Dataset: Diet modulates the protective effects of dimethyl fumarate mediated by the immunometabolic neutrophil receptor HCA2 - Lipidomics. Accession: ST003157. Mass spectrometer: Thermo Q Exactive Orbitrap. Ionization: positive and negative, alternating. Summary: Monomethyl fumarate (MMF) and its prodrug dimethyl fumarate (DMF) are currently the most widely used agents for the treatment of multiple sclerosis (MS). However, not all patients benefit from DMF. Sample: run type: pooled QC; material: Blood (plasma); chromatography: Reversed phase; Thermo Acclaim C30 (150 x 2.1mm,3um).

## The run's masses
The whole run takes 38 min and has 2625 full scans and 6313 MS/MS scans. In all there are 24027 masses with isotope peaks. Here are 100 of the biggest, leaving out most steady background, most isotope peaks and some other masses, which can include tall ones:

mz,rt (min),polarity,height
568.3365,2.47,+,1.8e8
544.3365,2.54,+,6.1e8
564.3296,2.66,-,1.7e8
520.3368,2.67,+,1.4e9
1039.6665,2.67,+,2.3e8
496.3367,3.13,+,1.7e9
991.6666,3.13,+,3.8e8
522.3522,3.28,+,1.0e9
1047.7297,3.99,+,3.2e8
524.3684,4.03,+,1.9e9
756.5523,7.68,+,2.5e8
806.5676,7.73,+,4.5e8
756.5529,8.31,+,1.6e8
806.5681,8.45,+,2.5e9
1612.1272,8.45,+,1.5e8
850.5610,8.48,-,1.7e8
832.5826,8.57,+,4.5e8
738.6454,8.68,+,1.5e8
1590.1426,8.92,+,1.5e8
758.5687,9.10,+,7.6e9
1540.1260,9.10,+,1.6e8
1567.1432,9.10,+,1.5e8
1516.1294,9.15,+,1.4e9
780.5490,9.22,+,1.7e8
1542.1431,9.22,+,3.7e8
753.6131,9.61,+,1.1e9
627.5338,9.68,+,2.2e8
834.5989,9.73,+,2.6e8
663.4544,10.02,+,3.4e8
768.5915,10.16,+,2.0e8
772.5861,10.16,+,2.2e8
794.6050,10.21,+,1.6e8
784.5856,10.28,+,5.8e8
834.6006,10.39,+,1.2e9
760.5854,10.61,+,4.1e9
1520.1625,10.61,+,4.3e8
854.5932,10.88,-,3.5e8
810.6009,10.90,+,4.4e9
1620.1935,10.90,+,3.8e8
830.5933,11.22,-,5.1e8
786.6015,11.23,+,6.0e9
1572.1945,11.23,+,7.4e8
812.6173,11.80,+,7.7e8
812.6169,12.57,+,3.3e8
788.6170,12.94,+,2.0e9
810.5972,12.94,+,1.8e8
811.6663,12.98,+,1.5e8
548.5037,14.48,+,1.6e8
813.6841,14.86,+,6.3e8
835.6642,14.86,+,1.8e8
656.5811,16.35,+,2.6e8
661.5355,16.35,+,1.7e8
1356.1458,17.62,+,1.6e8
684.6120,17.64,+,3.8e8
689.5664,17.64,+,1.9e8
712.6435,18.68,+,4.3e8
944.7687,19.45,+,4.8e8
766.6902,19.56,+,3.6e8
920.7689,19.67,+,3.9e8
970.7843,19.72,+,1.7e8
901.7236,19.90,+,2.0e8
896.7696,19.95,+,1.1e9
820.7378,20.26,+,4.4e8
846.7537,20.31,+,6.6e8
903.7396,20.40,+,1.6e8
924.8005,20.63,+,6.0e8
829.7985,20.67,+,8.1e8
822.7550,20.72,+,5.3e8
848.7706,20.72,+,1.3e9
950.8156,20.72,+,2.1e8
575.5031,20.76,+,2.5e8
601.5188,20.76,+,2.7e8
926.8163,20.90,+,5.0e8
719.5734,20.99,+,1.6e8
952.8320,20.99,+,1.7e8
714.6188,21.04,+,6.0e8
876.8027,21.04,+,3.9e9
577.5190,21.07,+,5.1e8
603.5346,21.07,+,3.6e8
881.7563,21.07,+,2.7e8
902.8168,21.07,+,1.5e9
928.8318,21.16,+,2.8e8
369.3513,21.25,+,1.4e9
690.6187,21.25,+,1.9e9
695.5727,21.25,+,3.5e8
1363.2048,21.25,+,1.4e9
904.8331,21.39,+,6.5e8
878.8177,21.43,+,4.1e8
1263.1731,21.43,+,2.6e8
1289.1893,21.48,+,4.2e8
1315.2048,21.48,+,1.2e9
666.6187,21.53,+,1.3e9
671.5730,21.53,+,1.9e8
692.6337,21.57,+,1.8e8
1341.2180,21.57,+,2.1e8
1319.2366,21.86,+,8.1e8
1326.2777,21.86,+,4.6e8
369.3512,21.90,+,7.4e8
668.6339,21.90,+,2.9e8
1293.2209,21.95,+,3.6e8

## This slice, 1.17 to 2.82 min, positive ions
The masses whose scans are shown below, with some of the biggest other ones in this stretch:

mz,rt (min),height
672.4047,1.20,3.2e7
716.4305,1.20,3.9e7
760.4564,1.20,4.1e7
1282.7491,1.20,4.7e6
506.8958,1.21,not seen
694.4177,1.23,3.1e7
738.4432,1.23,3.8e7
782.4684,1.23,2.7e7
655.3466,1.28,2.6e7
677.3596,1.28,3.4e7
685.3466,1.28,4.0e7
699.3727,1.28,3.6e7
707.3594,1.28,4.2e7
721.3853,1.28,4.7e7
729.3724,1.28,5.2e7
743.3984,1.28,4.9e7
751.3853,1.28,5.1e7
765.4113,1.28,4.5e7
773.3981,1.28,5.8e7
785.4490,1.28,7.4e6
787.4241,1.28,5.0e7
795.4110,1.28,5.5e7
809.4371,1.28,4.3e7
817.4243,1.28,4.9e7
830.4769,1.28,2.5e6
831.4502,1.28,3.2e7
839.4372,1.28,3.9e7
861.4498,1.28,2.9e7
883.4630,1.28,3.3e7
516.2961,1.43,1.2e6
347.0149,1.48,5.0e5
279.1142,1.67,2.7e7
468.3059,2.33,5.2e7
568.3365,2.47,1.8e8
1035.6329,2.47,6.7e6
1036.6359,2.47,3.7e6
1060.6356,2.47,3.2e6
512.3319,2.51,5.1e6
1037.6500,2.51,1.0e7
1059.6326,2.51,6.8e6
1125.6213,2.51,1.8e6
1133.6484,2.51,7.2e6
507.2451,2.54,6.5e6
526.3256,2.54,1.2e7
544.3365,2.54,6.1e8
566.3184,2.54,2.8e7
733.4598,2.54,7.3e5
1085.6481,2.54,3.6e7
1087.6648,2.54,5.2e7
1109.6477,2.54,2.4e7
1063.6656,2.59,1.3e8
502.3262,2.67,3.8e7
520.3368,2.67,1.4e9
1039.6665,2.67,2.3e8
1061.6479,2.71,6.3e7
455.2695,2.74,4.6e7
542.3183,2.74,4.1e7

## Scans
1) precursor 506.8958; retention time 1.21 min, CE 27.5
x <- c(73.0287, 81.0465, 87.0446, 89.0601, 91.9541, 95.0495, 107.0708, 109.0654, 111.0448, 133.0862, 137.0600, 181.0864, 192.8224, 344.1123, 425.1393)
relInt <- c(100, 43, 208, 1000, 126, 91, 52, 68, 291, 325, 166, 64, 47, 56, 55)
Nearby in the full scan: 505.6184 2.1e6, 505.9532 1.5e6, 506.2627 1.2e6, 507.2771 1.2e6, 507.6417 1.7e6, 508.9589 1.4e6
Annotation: Fragments with one fitting formula: 107.0708 C4H11O3+, 89.0601 C4H9O2+, 87.0446 C4H7O2+, 73.0287 C3H5O2+. Often a marker: 89.0601 (polyethylene glycol unit); isomers are possible.

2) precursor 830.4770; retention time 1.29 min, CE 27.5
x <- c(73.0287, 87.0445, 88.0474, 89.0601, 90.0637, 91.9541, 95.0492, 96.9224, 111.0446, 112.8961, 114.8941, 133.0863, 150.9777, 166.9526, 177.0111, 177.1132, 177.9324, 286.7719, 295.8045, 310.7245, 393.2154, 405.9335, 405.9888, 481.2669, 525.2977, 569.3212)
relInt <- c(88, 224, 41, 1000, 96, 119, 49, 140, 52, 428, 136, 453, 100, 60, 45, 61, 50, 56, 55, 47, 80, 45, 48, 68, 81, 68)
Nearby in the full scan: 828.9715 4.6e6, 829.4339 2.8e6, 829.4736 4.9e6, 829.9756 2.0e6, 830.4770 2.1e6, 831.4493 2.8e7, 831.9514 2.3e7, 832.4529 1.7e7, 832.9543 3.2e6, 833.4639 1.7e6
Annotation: Fragments with one fitting formula: 89.0601 C4H9O2+, 87.0445 C4H7O2+, 73.0287 C3H5O2+. Often a marker: 89.0601 (polyethylene glycol unit); isomers are possible.

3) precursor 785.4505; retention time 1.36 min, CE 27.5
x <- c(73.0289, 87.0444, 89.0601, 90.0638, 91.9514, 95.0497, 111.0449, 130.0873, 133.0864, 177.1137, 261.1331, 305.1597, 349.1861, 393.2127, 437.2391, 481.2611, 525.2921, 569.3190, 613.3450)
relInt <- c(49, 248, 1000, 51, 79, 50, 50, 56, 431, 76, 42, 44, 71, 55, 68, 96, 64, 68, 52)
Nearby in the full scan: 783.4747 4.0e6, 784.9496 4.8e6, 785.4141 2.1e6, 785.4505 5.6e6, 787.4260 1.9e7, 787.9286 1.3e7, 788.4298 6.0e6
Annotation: Fragments with one fitting formula: 89.0601 C4H9O2+, 87.0444 C4H7O2+. Often a marker: 89.0601 (polyethylene glycol unit); isomers are possible.

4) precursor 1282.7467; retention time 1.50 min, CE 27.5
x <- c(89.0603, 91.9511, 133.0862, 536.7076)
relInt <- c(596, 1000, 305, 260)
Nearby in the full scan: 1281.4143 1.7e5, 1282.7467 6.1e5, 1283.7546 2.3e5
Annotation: Best ion formula, uncertain: C56H116NO30+. Another ion of the same compound would help confirm this. Some main peaks are unassigned, so the spectrum may be mixed.

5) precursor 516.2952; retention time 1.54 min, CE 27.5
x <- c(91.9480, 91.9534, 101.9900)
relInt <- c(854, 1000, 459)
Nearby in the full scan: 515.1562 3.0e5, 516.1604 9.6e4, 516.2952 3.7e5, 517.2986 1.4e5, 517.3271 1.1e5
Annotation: Best ion formula, uncertain: C26H46NO7S+. Another ion of the same compound would help confirm this. Some main peaks are unassigned, so the spectrum may be mixed.

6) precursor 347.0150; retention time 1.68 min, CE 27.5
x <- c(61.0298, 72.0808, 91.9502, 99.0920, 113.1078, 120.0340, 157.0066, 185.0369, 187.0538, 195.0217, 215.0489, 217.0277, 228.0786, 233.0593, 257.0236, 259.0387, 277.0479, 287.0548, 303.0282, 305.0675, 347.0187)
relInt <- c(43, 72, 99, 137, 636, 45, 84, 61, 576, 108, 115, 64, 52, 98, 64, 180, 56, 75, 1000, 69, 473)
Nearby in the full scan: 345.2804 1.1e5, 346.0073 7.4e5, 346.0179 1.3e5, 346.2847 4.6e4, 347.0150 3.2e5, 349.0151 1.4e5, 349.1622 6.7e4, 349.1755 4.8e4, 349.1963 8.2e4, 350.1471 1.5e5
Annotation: Losses from the precursor: CO2 to 303.0282. Fragments with one fitting formula: 113.1078 C6H13N2+, 99.0920 C5H11N2+, 72.0808 C4H10N+.

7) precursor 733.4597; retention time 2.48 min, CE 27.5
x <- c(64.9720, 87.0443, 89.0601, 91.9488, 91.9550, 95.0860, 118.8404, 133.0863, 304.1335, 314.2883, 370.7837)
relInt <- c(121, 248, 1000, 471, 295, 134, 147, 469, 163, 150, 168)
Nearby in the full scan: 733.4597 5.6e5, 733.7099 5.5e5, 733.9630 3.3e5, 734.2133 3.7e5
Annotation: Fragments with one fitting formula: 95.0860 C7H11+, 89.0601 C4H9O2+, 87.0443 C4H7O2+. Often a marker: 89.0601 (polyethylene glycol unit); isomers are possible.

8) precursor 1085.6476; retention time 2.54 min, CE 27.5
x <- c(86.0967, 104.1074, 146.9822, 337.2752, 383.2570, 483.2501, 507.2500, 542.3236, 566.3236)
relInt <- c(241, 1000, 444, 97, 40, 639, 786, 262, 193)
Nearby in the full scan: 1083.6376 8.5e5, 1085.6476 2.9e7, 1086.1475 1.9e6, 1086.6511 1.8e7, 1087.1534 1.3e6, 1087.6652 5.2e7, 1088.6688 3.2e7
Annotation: Best ion formula, uncertain: C54H100N2NaO14P2+.
Peaks: 146.9822 C2H5NaO4P+; 104.1074 C5H14NO+; 86.0967 C5H12N+

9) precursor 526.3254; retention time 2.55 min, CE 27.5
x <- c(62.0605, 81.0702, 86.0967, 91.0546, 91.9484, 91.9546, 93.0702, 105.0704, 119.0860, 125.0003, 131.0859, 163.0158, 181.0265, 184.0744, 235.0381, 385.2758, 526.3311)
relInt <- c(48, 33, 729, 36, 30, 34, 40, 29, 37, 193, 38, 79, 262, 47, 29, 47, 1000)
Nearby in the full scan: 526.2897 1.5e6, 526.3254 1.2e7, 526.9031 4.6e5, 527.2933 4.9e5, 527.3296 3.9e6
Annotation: A weak lead: LPC 20:4, C28H50NO7P, [M+H-H2O]+. Another ion of the same compound would help confirm this.
Peaks: 526.3311 C28H49NO6P+ precursor; 184.0744 C5H15NO4P+; 181.0265 C5H10O5P+; 163.0158 C5H8O4P+; 131.0859 C10H11+; 125.0003 C2H6O4P+; 119.0860 C9H11+; 105.0704 C8H9+; 93.0702 C7H9+; 91.0546 C7H7+; 86.0967 C5H12N+; 81.0702 C6H9+; 62.0605 C2H8NO+

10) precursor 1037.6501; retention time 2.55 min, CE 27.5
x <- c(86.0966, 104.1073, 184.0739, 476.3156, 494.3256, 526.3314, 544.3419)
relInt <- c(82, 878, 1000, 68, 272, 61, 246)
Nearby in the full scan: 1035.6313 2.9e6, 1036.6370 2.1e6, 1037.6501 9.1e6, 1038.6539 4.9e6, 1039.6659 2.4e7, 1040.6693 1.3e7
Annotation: Fragments with one fitting formula: 104.1073 C5H14NO+, 86.0966 C5H12N+. Often a marker: 104.1073 (choline); isomers are possible.

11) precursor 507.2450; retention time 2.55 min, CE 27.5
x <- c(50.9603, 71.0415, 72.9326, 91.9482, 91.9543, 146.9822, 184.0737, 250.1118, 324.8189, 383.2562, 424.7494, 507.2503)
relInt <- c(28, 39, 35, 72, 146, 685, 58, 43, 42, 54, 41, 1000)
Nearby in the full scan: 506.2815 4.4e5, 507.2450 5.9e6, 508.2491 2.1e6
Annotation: Best ion formula, uncertain: C25H41NaO7P+. Another ion of the same compound would help confirm this.
Peaks: 507.2503 C25H41NaO7P+ precursor; 383.2562 C23H36NaO3+; 146.9822 C2H5NaO4P+

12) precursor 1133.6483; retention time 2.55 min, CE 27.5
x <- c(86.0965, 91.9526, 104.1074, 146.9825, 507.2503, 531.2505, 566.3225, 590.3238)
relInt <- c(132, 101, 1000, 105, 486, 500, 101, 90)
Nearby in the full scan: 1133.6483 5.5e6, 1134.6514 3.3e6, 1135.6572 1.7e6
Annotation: Fragments with one fitting formula: 104.1074 C5H14NO+, 86.0965 C5H12N+. Often a marker: 104.1074 (choline); isomers are possible.

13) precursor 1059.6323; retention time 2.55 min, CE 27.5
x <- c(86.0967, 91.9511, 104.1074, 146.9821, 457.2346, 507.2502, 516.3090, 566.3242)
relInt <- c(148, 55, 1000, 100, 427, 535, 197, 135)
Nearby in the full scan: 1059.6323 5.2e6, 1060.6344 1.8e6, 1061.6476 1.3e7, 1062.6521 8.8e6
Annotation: Fragments with one fitting formula: 104.1074 C5H14NO+, 86.0967 C5H12N+. Often a marker: 104.1074 (choline); isomers are possible.

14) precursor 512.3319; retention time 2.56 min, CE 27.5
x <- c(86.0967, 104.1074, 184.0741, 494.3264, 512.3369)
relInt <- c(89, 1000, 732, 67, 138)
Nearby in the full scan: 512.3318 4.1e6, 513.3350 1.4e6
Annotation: A weak lead: LPC 16:0;O, C24H50NO8P, [M+H]+. Another ion of the same compound would help confirm this.
Peaks: 512.3369 C24H51NO8P+ precursor; 494.3264 C24H49NO7P+ (loss of H2O); 184.0741 C5H15NO4P+; 104.1074 C5H14NO+; 86.0967 C5H12N+

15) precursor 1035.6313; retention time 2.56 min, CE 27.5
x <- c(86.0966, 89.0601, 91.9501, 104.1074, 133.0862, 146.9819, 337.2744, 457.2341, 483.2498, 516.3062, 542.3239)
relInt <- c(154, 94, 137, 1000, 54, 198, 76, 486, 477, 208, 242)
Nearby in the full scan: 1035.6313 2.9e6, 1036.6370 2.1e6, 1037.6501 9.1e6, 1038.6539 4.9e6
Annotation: Fragments with one fitting formula: 104.1074 C5H14NO+, 89.0601 C4H9O2+, 86.0966 C5H12N+. Often a marker: 104.1074 (choline), 86.0966 (leucine or isoleucine immonium); isomers are possible.

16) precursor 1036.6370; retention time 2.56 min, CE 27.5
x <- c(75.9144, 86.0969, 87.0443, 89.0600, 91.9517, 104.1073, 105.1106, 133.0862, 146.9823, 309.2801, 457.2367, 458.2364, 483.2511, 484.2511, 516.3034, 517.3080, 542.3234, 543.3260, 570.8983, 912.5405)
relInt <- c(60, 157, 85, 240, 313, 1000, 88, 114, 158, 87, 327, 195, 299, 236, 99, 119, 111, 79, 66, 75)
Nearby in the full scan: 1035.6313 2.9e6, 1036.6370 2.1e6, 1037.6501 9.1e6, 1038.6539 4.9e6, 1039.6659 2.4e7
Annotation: Fragments with one fitting formula: 104.1073 C5H14NO+, 89.0600 C4H9O2+, 87.0443 C4H7O2+, 86.0969 C5H12N+. Often a marker: 104.1073 (choline), 89.0600 (polyethylene glycol unit), 86.0969 (leucine or isoleucine immonium); isomers are possible.

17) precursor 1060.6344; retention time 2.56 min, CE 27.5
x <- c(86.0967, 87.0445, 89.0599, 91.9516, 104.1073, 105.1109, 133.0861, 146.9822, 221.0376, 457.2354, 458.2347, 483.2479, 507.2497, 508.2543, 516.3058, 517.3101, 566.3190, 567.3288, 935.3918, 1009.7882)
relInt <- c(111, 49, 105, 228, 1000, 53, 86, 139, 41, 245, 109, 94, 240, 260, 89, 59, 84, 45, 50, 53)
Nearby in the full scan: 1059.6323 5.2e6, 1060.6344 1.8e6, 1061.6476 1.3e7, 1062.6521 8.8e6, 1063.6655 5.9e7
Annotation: Fragments with one fitting formula: 104.1073 C5H14NO+, 89.0599 C4H9O2+, 86.0967 C5H12N+. Often a marker: 104.1073 (choline); isomers are possible.

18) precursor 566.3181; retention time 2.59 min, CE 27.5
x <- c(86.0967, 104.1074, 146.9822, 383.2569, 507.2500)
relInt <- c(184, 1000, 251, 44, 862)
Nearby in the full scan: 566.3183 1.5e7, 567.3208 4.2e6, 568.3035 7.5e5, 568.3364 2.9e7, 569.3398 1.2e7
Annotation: A weak lead: LPC 20:4, C28H50NO7P, [M+Na]+.
Peaks: 507.2500 C25H41NaO7P+ (loss of C3H9N); 146.9822 C2H5NaO4P+; 104.1074 C5H14NO+; 86.0967 C5H12N+

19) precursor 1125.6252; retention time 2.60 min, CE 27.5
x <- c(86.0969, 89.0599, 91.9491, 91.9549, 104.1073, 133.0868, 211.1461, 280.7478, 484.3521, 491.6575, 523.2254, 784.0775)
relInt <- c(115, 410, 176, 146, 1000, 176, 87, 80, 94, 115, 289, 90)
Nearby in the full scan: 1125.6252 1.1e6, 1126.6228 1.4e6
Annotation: Comes out with scan 18, and the two masses fit one molecule, C28H50NO7P, as [M+Na]+ there and [2M+K]+ here. So this ion is probably C56H100KN2O14P2+.
Peaks: 104.1073 C5H14NO+; 86.0969 C5H12N+

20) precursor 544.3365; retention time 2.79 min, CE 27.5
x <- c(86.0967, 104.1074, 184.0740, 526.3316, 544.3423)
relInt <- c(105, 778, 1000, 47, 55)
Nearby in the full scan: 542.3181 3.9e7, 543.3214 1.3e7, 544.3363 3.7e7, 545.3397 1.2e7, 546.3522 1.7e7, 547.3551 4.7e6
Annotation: This mass peaks at the same time as that of scan 9, and the two masses fit one molecule, C28H50NO7P, as [M+H-H2O]+ there and [M+H]+ here. Lipid: LPC 20:4 (C28H50NO7P, [M+H]+). Double-bond position and branching are not determined.
Peaks: 544.3423 C28H51NO7P+ precursor; 526.3316 C28H49NO6P+ (loss of H2O); 184.0740 C5H15NO4P+; 104.1074 C5H14NO+; 86.0967 C5H12N+

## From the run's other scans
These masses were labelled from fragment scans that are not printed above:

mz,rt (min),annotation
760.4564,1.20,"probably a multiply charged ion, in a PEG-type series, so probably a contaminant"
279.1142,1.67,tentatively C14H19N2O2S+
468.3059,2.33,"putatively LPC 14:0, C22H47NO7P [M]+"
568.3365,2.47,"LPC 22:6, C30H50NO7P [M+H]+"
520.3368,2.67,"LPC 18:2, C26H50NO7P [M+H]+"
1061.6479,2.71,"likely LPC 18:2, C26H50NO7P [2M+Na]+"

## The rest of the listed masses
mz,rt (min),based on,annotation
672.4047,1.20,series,"likely an ethoxylated polymer, in a series with steps of C2H4O"
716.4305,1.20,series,"likely an ethoxylated polymer, in a series with steps of C2H4O"
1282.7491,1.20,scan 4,tentatively C56H116NO30+ (the spectrum may be mixed)
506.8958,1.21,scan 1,unassigned
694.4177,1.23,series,"likely an ethoxylated polymer, in a series with steps of C2H4O"
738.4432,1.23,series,"likely an ethoxylated polymer, in a series with steps of C2H4O"
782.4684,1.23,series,"likely an ethoxylated polymer, in a series with steps of C2H4O"
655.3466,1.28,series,"likely an ethoxylated polymer, in a series with steps of C2H4O"
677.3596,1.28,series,"likely an ethoxylated polymer, in a series with steps of C2H4O"
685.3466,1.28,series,"likely an ethoxylated polymer, in a series with steps of C2H4O"
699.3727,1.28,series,"likely an ethoxylated polymer, in a series with steps of C2H4O"
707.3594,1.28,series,"likely an ethoxylated polymer, in a series with steps of C2H4O"
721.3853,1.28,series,"likely an ethoxylated polymer, in a series with steps of C2H4O"
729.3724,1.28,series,"likely an ethoxylated polymer, in a series with steps of C2H4O"
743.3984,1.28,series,"likely an ethoxylated polymer, in a series with steps of C2H4O"
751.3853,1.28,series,"likely an ethoxylated polymer, in a series with steps of C2H4O"
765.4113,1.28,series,"likely an ethoxylated polymer, in a series with steps of C2H4O"
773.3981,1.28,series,"likely an ethoxylated polymer, in a series with steps of C2H4O"
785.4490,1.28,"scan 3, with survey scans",probably an isotope peak of 784.9473
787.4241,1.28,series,"likely an ethoxylated polymer, in a series with steps of C2H4O"
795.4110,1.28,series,"likely an ethoxylated polymer, in a series with steps of C2H4O"
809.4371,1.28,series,"likely an ethoxylated polymer, in a series with steps of C2H4O"
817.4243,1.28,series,"likely an ethoxylated polymer, in a series with steps of C2H4O"
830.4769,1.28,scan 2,unassigned
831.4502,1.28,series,"likely an ethoxylated polymer, in a series with steps of C2H4O"
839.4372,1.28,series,"likely an ethoxylated polymer, in a series with steps of C2H4O"
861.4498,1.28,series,"likely an ethoxylated polymer, in a series with steps of C2H4O"
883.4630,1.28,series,"likely an ethoxylated polymer, in a series with steps of C2H4O"
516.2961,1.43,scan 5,tentatively C26H46NO7S+ (the spectrum may be mixed)
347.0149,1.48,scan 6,unassigned
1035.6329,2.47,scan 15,unassigned
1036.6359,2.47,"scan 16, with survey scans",probably an isotope peak of 1035.6329
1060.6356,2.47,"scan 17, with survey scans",probably an isotope peak of 1059.6326
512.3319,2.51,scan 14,"tentatively LPC 16:0;O, C24H50NO8P [M+H]+"
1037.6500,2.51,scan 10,unassigned
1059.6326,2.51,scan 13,unassigned
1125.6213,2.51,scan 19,"tentatively C56H100KN2O14P2+, which with 1109.6477 fits [M+K]+ of C56H100N2O14P2"
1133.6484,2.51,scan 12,unassigned
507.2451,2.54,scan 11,tentatively C25H41NaO7P+
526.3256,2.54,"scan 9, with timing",probably [M+H-H2O]+ of the molecule that gives 544.3365 (LPC 20:4)
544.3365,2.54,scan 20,"LPC 20:4, C28H50NO7P [M+H]+"
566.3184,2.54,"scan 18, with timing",probably [M+Na]+ of the molecule that gives 544.3365 (LPC 20:4)
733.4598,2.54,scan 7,unassigned
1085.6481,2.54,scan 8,tentatively C54H100N2NaO14P2+
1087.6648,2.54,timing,probably [2M+H]+ of the molecule that gives 544.3365 (LPC 20:4)
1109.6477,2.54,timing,probably [M+Na]+ of the molecule that gives 1125.6213 (tentatively C56H100N2O14P2)
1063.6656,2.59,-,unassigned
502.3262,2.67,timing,probably [M+H-H2O]+ of the molecule that gives 1061.6479 (likely LPC 18:2)
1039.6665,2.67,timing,probably [2M+H]+ of the molecule that gives 520.3368 (LPC 18:2)
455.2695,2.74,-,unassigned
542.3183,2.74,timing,probably [M+Na]+ of the molecule that gives 520.3368 (LPC 18:2)

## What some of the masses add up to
- At 2.51 min, 2 masses probably come from one molecule, C56H100N2O14P2: 1125.6213 [M+K]+ and 1109.6477 [M+Na]+.
- At 2.54 min, 4 masses probably come from one molecule, LPC 20:4 (C28H50NO7P): 544.3365 [M+H]+, 566.3184 [M+Na]+, 526.3256 [M+H-H2O]+ and 1087.6648 [2M+H]+.
- At 2.67 min, 3 masses probably come from one molecule, LPC 18:2 (C26H50NO7P): 520.3368 [M+H]+, 542.3183 [M+Na]+ and 1039.6665 [2M+H]+.
- At 2.71 min, 2 masses probably come from one molecule, likely LPC 18:2 (C26H50NO7P): 1061.6479 [2M+Na]+ and 502.3262 [M+H-H2O]+.